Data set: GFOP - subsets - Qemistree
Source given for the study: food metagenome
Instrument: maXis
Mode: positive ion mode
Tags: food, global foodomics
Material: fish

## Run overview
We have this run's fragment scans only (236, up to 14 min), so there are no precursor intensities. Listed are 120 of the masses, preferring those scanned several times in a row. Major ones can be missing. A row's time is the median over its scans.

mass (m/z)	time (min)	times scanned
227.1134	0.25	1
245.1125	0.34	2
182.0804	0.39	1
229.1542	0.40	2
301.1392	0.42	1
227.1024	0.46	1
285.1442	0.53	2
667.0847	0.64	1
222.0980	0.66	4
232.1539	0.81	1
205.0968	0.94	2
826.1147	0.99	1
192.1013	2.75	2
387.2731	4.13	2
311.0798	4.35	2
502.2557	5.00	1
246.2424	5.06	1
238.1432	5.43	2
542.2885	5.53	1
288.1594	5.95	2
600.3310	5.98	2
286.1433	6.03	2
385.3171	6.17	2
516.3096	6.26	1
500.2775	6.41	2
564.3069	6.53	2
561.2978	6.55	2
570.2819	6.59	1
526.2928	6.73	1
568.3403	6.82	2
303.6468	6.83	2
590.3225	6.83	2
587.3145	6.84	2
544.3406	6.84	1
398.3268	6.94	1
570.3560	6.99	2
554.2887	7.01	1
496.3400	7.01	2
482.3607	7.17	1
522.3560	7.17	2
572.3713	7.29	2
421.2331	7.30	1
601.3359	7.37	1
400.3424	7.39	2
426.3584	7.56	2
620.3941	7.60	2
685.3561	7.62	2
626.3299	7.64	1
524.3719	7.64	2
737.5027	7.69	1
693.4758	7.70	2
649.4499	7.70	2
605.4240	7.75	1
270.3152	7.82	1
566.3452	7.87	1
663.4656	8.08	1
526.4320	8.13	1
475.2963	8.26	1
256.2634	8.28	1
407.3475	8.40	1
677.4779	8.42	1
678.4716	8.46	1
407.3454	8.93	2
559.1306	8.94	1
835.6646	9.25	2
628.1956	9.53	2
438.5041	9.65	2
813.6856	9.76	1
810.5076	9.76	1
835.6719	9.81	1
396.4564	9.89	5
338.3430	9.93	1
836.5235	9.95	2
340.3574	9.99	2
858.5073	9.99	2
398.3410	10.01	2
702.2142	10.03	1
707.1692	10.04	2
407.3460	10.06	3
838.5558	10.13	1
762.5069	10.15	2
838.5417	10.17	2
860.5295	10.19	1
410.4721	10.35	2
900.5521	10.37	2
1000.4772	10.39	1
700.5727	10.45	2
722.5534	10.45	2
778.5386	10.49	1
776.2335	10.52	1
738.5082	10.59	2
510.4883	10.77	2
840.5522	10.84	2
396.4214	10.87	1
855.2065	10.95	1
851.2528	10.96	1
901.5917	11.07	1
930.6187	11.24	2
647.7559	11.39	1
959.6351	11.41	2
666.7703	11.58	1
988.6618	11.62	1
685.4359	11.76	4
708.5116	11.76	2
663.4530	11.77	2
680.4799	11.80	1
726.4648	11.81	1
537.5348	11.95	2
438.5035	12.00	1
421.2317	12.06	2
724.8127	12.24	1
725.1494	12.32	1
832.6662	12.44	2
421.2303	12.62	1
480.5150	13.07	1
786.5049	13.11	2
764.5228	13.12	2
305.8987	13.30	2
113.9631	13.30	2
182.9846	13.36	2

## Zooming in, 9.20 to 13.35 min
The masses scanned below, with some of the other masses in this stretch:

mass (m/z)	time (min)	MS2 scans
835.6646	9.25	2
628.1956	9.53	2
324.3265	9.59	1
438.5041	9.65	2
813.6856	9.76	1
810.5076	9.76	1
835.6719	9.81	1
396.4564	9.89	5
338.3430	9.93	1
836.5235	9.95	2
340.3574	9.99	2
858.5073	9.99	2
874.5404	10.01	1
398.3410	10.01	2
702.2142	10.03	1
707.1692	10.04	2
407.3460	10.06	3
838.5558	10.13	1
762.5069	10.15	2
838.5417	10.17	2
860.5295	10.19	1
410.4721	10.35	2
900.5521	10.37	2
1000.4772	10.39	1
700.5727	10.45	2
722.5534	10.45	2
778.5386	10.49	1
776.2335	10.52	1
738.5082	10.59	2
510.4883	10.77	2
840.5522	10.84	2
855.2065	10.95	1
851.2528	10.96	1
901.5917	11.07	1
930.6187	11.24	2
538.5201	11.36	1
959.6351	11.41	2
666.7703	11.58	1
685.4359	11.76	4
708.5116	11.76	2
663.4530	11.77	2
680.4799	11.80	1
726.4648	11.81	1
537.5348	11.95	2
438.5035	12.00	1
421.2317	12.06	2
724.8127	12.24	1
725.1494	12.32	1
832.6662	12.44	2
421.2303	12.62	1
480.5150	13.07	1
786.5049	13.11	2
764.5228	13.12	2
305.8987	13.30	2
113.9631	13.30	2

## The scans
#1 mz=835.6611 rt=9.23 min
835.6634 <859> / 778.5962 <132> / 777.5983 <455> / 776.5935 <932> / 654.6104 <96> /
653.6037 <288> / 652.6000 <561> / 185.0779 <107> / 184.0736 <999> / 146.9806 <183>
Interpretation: Ion formula C47H93N2NaO6P+; adduct and structure open. (p = 1.00). Likely class: Sphingolipids.
Peak formulas, by exact mass:
776.5935: C44H84NNaO6P+
835.6634: C47H93N2NaO6P+ precursor

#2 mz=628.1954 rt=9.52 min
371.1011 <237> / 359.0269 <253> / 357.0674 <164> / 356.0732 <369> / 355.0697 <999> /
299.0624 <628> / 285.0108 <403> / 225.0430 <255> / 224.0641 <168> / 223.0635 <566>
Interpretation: Likely siloxane background ion. (p = 0.95)

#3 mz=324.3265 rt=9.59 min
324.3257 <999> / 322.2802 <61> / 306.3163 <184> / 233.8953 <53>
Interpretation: Ion formula C21H42NO+; adduct and structure open. (p = 0.97).
Peak formulas, by exact mass:
306.3163: C21H40N+
324.3257: C21H42NO+ precursor
Chance of each structure for C21H41NO [M+H]+:
CC(C)CCCC(C)C1CCC2(C)C(O)C(N(C)C)CCC12C, p=6%
CCNC1CCC2(C)C(C(C)CCCC(C)C)CCC2(C)C1O, p=4%
something else, p=90%

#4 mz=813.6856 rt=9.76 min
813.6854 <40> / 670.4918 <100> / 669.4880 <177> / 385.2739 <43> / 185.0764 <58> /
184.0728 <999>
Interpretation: SM 42:2;O2, C47H93N2O6P, [M+H]+; sphingomyelin by its class-specific fragments. Sum composition; the individual chains are not resolved.

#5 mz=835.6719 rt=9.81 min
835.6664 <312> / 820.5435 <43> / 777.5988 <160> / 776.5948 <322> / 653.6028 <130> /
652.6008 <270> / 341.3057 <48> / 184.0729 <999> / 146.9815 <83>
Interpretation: Comes out with scan 4, and together they fit one molecule, C47H93N2O6P, as [M+H]+ there and [M+Na]+ here. The ion is then C47H93N2NaO6P+.
Peak formulas, by exact mass:
146.9815: C2H5NaO4P+
776.5948: C44H84NNaO6P+
835.6664: C47H93N2NaO6P+ precursor

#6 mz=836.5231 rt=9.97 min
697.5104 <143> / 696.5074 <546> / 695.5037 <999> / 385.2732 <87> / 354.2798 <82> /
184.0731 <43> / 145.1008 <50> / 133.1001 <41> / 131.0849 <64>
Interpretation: [M+H]+ of PE 44:12, C49H74NO8P (rule-based lipid annotation).
Peak formulas, by exact mass:
131.0849: C10H11+
133.1001: C10H13+
145.1008: C11H13+
354.2798: C24H36NO+
385.2732: C25H37O3+
695.5037: C47H67O4+
696.5074: C43H71NO4P+

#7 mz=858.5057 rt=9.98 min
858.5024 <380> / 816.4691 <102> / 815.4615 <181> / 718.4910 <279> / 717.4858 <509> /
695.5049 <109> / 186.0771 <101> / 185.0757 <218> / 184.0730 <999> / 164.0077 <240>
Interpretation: Comes out with scan 6, and together they fit one molecule, C49H74NO8P, as [M+H]+ there and [M+Na]+ here. So this ion is probably C49H74NNaO8P+.
Peak formulas, by exact mass:
164.0077: C2H8NNaO4P+
695.5049: C47H67O4+
815.4615: C47H69NaO8P+
816.4691: C47H70NaO8P+•
858.5024: C49H74NNaO8P+ precursor

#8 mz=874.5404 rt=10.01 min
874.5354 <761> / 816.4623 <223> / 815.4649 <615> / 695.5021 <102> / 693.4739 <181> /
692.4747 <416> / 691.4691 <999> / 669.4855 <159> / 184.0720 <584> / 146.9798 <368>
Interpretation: [M+Na]+ of PC 42:11, C50H78NO8P. (p = 0.96).
Peak formulas, by exact mass:
815.4649: C47H69NaO8P+
874.5354: C50H78NNaO8P+ precursor

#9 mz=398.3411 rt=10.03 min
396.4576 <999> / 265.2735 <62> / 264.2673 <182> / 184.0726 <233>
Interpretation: Ion formula probably C27H44NO+. This scan alone may not settle the call. Some main peaks are unassigned, so the spectrum may be mixed.

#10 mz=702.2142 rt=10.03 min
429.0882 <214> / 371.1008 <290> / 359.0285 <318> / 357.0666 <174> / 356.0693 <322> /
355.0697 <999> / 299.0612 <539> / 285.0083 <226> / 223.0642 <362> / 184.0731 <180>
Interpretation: Likely siloxane background ion. (p = 0.95)

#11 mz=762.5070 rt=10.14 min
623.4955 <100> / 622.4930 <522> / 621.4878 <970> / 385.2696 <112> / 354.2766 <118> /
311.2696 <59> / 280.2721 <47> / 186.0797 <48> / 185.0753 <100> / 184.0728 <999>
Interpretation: Ion formula C43H73NO8P+; adduct and structure open. (p = 0.99). Likely class: Glycerophospholipids.
Peak formulas, by exact mass:
385.2696: C18H42O6P+
621.4878: C41H65O4+
622.4930: C37H69NO4P+

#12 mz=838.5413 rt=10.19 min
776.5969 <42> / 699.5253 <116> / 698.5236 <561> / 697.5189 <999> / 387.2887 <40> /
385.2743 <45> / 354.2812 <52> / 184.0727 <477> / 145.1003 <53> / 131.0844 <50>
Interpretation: Ion formula C49H77NO8P+; adduct and structure open. (p = 0.98). Likely class: Glycerophospholipids.
Peak formulas, by exact mass:
131.0844: C10H11+
145.1003: C11H13+
385.2743: C25H37O3+
387.2887: C25H39O3+
697.5189: C47H69O4+
698.5236: C43H73NO4P+

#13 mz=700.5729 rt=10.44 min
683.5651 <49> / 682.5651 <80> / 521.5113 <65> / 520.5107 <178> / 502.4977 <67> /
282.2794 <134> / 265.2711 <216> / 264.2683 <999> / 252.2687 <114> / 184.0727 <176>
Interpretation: Lipid: HexCer 18:1;O2/16:0 (C40H77NO8, [M+H]+).
Peak formulas, by exact mass:
252.2687: C17H34N+
264.2683: C18H34N+
282.2794: C18H36NO+
502.4977: C34H64NO+
520.5107: C34H66NO2+

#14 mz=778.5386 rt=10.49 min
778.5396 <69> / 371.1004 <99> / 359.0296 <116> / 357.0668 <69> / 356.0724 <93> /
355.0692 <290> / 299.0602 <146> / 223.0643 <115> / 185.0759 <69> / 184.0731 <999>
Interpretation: Fragments are those of a phosphatidylcholine. Mass fits PC 36:6, C44H76NO8P, as [M+H]+.

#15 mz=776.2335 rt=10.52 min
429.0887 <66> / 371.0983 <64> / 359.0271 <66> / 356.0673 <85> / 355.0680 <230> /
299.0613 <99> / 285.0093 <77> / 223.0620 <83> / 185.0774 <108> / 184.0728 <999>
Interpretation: Likely siloxane background ion. (p = 0.95)

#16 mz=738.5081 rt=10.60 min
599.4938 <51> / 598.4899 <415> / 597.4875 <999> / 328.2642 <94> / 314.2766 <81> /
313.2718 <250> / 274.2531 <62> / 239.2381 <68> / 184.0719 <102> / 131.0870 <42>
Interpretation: Ion formula C41H73NO8P+; adduct and structure open. (p = 1.00). Likely class: Glycerophospholipids.
Peak formulas, by exact mass:
274.2531: C19H32N+
313.2718: C19H37O3+
328.2642: C22H34NO+
597.4875: C39H65O4+

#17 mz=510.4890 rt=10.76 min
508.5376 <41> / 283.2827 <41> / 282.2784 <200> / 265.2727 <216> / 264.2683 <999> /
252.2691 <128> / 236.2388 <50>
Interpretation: Cer 18:1;O2/14:0, C32H63NO3, [M+H]+; ceramide by its class-specific fragments.
Peak formulas, by exact mass:
252.2691: C17H34N+
264.2683: C18H34N+
282.2784: C18H36NO+

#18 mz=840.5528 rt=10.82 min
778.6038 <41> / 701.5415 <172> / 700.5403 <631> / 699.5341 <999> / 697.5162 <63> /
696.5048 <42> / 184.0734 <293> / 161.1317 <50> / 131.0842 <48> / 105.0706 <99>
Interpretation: Ion formula C49H79NO8P+; adduct and structure open. (p = 0.99).
Peak formulas, by exact mass:
105.0706: C8H9+
131.0842: C10H11+
161.1317: C12H17+
699.5341: C47H71O4+
700.5403: C43H75NO4P+

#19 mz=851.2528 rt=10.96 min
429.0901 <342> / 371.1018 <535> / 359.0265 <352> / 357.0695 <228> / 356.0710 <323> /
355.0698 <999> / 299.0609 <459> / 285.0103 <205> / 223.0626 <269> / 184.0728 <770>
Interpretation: Likely siloxane background ion. (p = 0.95)

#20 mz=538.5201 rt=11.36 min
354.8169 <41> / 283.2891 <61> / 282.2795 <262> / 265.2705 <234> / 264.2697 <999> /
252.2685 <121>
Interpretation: ceramide; Cer 18:1;O2/16:0; C34H67NO3; [M+H]+.
Peak formulas, by exact mass:
252.2685: C17H34N+
264.2697: C18H34N+
282.2795: C18H36NO+

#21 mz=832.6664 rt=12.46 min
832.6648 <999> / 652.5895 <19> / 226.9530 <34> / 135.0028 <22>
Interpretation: Ion formula C48H91NNaO8+; adduct and structure open. Another ion of the same compound would help confirm this.

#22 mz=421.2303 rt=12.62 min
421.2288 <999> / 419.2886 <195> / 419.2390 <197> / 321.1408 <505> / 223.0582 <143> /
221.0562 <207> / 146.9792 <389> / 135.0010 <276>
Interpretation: [M+Na]+ of C18H39O7P; best candidate, uncertain: Tri(butoxyethyl)phosphate, CCCCOCCOP(=O)(OCCOCCCC)OCCOCCCC.

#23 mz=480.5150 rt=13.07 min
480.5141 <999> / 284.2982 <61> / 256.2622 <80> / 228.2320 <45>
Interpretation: Ion C32H66NO+, likely [M+H]+ of C32H65NO; structure open. (p = 0.98).
Peak formulas, by exact mass:
228.2320: C14H30NO+
256.2622: C16H34NO+
480.5141: C32H66NO+ precursor
Chance of each structure for C32H65NO [M+H]+:
N-octadecyltetradecanamide, CCCCCCCCCCCCCCCCCCNC(=O)CCCCCCCCCCCCC, p=28%
N-hexadecylhexadecanamide, CCCCCCCCCCCCCCCCNC(=O)CCCCCCCCCCCCCCC, p=24%
N-tetradecyloctadecanamide, CCCCCCCCCCCCCCCCCC(=O)NCCCCCCCCCCCCCC, p=7%
something else, p=41%

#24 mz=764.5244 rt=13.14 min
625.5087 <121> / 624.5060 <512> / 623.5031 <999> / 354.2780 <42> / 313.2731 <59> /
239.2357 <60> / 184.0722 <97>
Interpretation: Ion formula C43H75NO8P+; adduct and structure open. (p = 0.99). Likely class: Glycerophospholipids.
Peak formulas, by exact mass:
239.2357: C16H31O+
313.2731: C19H37O3+
623.5031: C41H67O4+

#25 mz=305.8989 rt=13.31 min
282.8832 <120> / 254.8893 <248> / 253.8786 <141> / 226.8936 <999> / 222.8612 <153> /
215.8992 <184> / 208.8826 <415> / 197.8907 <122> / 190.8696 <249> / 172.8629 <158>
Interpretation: Likely inorganic or metal-containing ion. (p = 0.80)

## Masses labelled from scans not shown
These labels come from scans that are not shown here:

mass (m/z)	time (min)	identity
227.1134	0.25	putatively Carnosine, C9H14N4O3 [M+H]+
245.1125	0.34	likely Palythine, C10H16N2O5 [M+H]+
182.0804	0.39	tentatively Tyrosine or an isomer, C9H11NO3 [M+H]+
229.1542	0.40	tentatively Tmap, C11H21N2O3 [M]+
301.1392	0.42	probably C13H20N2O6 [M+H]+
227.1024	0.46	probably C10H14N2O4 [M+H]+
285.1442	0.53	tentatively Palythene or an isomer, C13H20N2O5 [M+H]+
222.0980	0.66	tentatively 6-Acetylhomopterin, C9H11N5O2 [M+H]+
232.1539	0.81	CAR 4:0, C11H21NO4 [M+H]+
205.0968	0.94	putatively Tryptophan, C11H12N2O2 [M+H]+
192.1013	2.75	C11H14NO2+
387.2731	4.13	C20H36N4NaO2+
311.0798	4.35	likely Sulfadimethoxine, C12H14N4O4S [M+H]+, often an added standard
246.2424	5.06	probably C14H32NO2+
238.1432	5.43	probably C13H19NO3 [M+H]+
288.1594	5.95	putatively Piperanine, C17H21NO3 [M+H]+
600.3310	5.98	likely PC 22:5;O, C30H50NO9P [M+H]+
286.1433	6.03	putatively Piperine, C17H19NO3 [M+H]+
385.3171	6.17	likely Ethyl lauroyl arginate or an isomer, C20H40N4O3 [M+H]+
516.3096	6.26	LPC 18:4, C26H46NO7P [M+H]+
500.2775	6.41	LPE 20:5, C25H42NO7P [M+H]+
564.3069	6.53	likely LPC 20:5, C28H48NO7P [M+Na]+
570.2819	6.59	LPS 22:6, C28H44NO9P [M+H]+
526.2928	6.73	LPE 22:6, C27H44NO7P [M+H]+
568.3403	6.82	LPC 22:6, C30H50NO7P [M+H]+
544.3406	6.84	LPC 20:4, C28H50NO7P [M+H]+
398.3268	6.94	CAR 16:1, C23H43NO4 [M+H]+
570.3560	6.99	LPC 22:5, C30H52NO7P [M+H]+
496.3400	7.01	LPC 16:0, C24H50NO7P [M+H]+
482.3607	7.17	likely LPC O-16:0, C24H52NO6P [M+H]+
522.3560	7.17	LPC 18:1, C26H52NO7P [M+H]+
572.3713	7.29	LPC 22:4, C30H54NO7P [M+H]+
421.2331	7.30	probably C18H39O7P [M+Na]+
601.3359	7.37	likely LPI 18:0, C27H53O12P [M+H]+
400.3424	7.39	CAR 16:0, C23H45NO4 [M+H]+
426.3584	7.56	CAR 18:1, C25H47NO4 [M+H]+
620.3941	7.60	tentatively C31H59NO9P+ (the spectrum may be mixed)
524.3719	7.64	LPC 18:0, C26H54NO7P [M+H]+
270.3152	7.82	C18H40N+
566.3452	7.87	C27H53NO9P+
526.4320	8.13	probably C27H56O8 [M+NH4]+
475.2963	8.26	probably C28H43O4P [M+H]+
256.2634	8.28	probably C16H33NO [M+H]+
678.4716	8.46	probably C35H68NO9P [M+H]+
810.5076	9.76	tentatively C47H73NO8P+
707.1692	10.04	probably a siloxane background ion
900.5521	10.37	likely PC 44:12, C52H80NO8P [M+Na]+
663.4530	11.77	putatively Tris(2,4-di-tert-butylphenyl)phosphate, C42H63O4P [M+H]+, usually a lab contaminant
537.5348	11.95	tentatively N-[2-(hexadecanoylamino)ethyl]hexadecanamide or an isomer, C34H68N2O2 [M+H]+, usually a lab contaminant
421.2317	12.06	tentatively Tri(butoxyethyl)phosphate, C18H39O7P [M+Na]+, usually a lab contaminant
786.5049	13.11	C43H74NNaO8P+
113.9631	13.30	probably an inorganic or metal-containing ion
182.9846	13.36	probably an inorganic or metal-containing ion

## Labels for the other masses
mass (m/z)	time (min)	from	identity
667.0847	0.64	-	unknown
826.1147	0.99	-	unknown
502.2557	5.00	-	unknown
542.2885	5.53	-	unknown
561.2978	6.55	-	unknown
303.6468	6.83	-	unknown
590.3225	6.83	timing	probably [M+Na]+ of the molecule that gives 568.3403 (LPC 22:6)
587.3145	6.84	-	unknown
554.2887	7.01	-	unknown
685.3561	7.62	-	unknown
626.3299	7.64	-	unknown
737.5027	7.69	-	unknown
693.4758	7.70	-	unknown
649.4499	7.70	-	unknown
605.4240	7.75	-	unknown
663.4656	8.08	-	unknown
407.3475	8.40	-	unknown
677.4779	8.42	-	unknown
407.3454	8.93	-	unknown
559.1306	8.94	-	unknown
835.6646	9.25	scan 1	C47H93N2NaO6P+
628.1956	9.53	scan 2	probably a siloxane background ion
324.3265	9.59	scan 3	C21H42NO+
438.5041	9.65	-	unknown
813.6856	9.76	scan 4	SM 42:2;O2, C47H93N2O6P [M+H]+
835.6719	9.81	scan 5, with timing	probably [M+Na]+ of the molecule that gives 813.6856 (SM 42:2;O2)
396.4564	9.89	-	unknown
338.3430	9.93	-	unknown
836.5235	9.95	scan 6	PE 44:12, C49H74NO8P [M+H]+
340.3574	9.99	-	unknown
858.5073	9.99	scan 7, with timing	probably [M+Na]+ of the molecule that gives 836.5235 (PE 44:12)
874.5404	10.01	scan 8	PC 42:11, C50H78NO8P [M+Na]+
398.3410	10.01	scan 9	tentatively C27H44NO+ (the spectrum may be mixed)
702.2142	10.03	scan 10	probably a siloxane background ion
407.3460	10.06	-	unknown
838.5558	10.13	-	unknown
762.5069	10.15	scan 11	C43H73NO8P+
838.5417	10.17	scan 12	C49H77NO8P+
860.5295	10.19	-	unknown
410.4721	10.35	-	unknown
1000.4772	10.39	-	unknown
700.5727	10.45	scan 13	HexCer 18:1;O2/16:0, C40H77NO8 [M+H]+
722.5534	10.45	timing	probably [M+Na]+ of the molecule that gives 700.5727 (HexCer 18:1;O2/16:0)
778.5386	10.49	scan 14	PC 36:6, C44H76NO8P [M+H]+
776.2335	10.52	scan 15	probably a siloxane background ion
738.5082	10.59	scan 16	C41H73NO8P+
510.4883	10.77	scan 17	Cer 18:1;O2/14:0, C32H63NO3 [M+H]+
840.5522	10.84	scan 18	C49H79NO8P+
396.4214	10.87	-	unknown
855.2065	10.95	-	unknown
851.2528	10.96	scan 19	probably a siloxane background ion
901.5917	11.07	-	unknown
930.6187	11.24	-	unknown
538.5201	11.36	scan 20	Cer 18:1;O2/16:0, C34H67NO3 [M+H]+
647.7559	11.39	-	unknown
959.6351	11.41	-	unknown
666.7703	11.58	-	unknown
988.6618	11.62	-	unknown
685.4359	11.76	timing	probably [M+Na]+ of the molecule that gives 663.4530 (putatively Tris(2,4-di-tert-butylphenyl)phosphate), usually a lab contaminant
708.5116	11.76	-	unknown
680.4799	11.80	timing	probably [M+NH4]+ of the molecule that gives 663.4530 (putatively Tris(2,4-di-tert-butylphenyl)phosphate), usually a lab contaminant
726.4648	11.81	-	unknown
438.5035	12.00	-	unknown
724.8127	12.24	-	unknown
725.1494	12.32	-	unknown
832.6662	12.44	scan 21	probably C48H91NNaO8+
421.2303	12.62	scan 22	tentatively Tri(butoxyethyl)phosphate, C18H39O7P [M+Na]+, usually a lab contaminant
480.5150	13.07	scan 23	probably C32H65NO [M+H]+
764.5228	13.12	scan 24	C43H75NO8P+
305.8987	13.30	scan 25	probably an inorganic or metal-containing ion

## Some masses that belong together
- At 6.82 min, 2 masses probably come from one molecule, LPC 22:6 (C30H50NO7P): 568.3403 [M+H]+ and 590.3225 [M+Na]+.
- At 9.76 min, 2 masses probably come from one molecule, SM 42:2;O2 (C47H93N2O6P): 813.6856 [M+H]+ and 835.6719 [M+Na]+.
- At 9.95 min, 2 masses probably come from one molecule, PE 44:12 (C49H74NO8P): 836.5235 [M+H]+ and 858.5073 [M+Na]+.
- At 10.45 min, 2 masses probably come from one molecule, HexCer 18:1;O2/16:0 (C40H77NO8): 700.5727 [M+H]+ and 722.5534 [M+Na]+.
- At 11.77 min, 3 masses probably come from one molecule, putatively Tris(2,4-di-tert-butylphenyl)phosphate (C42H63O4P), usually a lab contaminant: 663.4530 [M+H]+, 685.4359 [M+Na]+ and 680.4799 [M+NH4]+.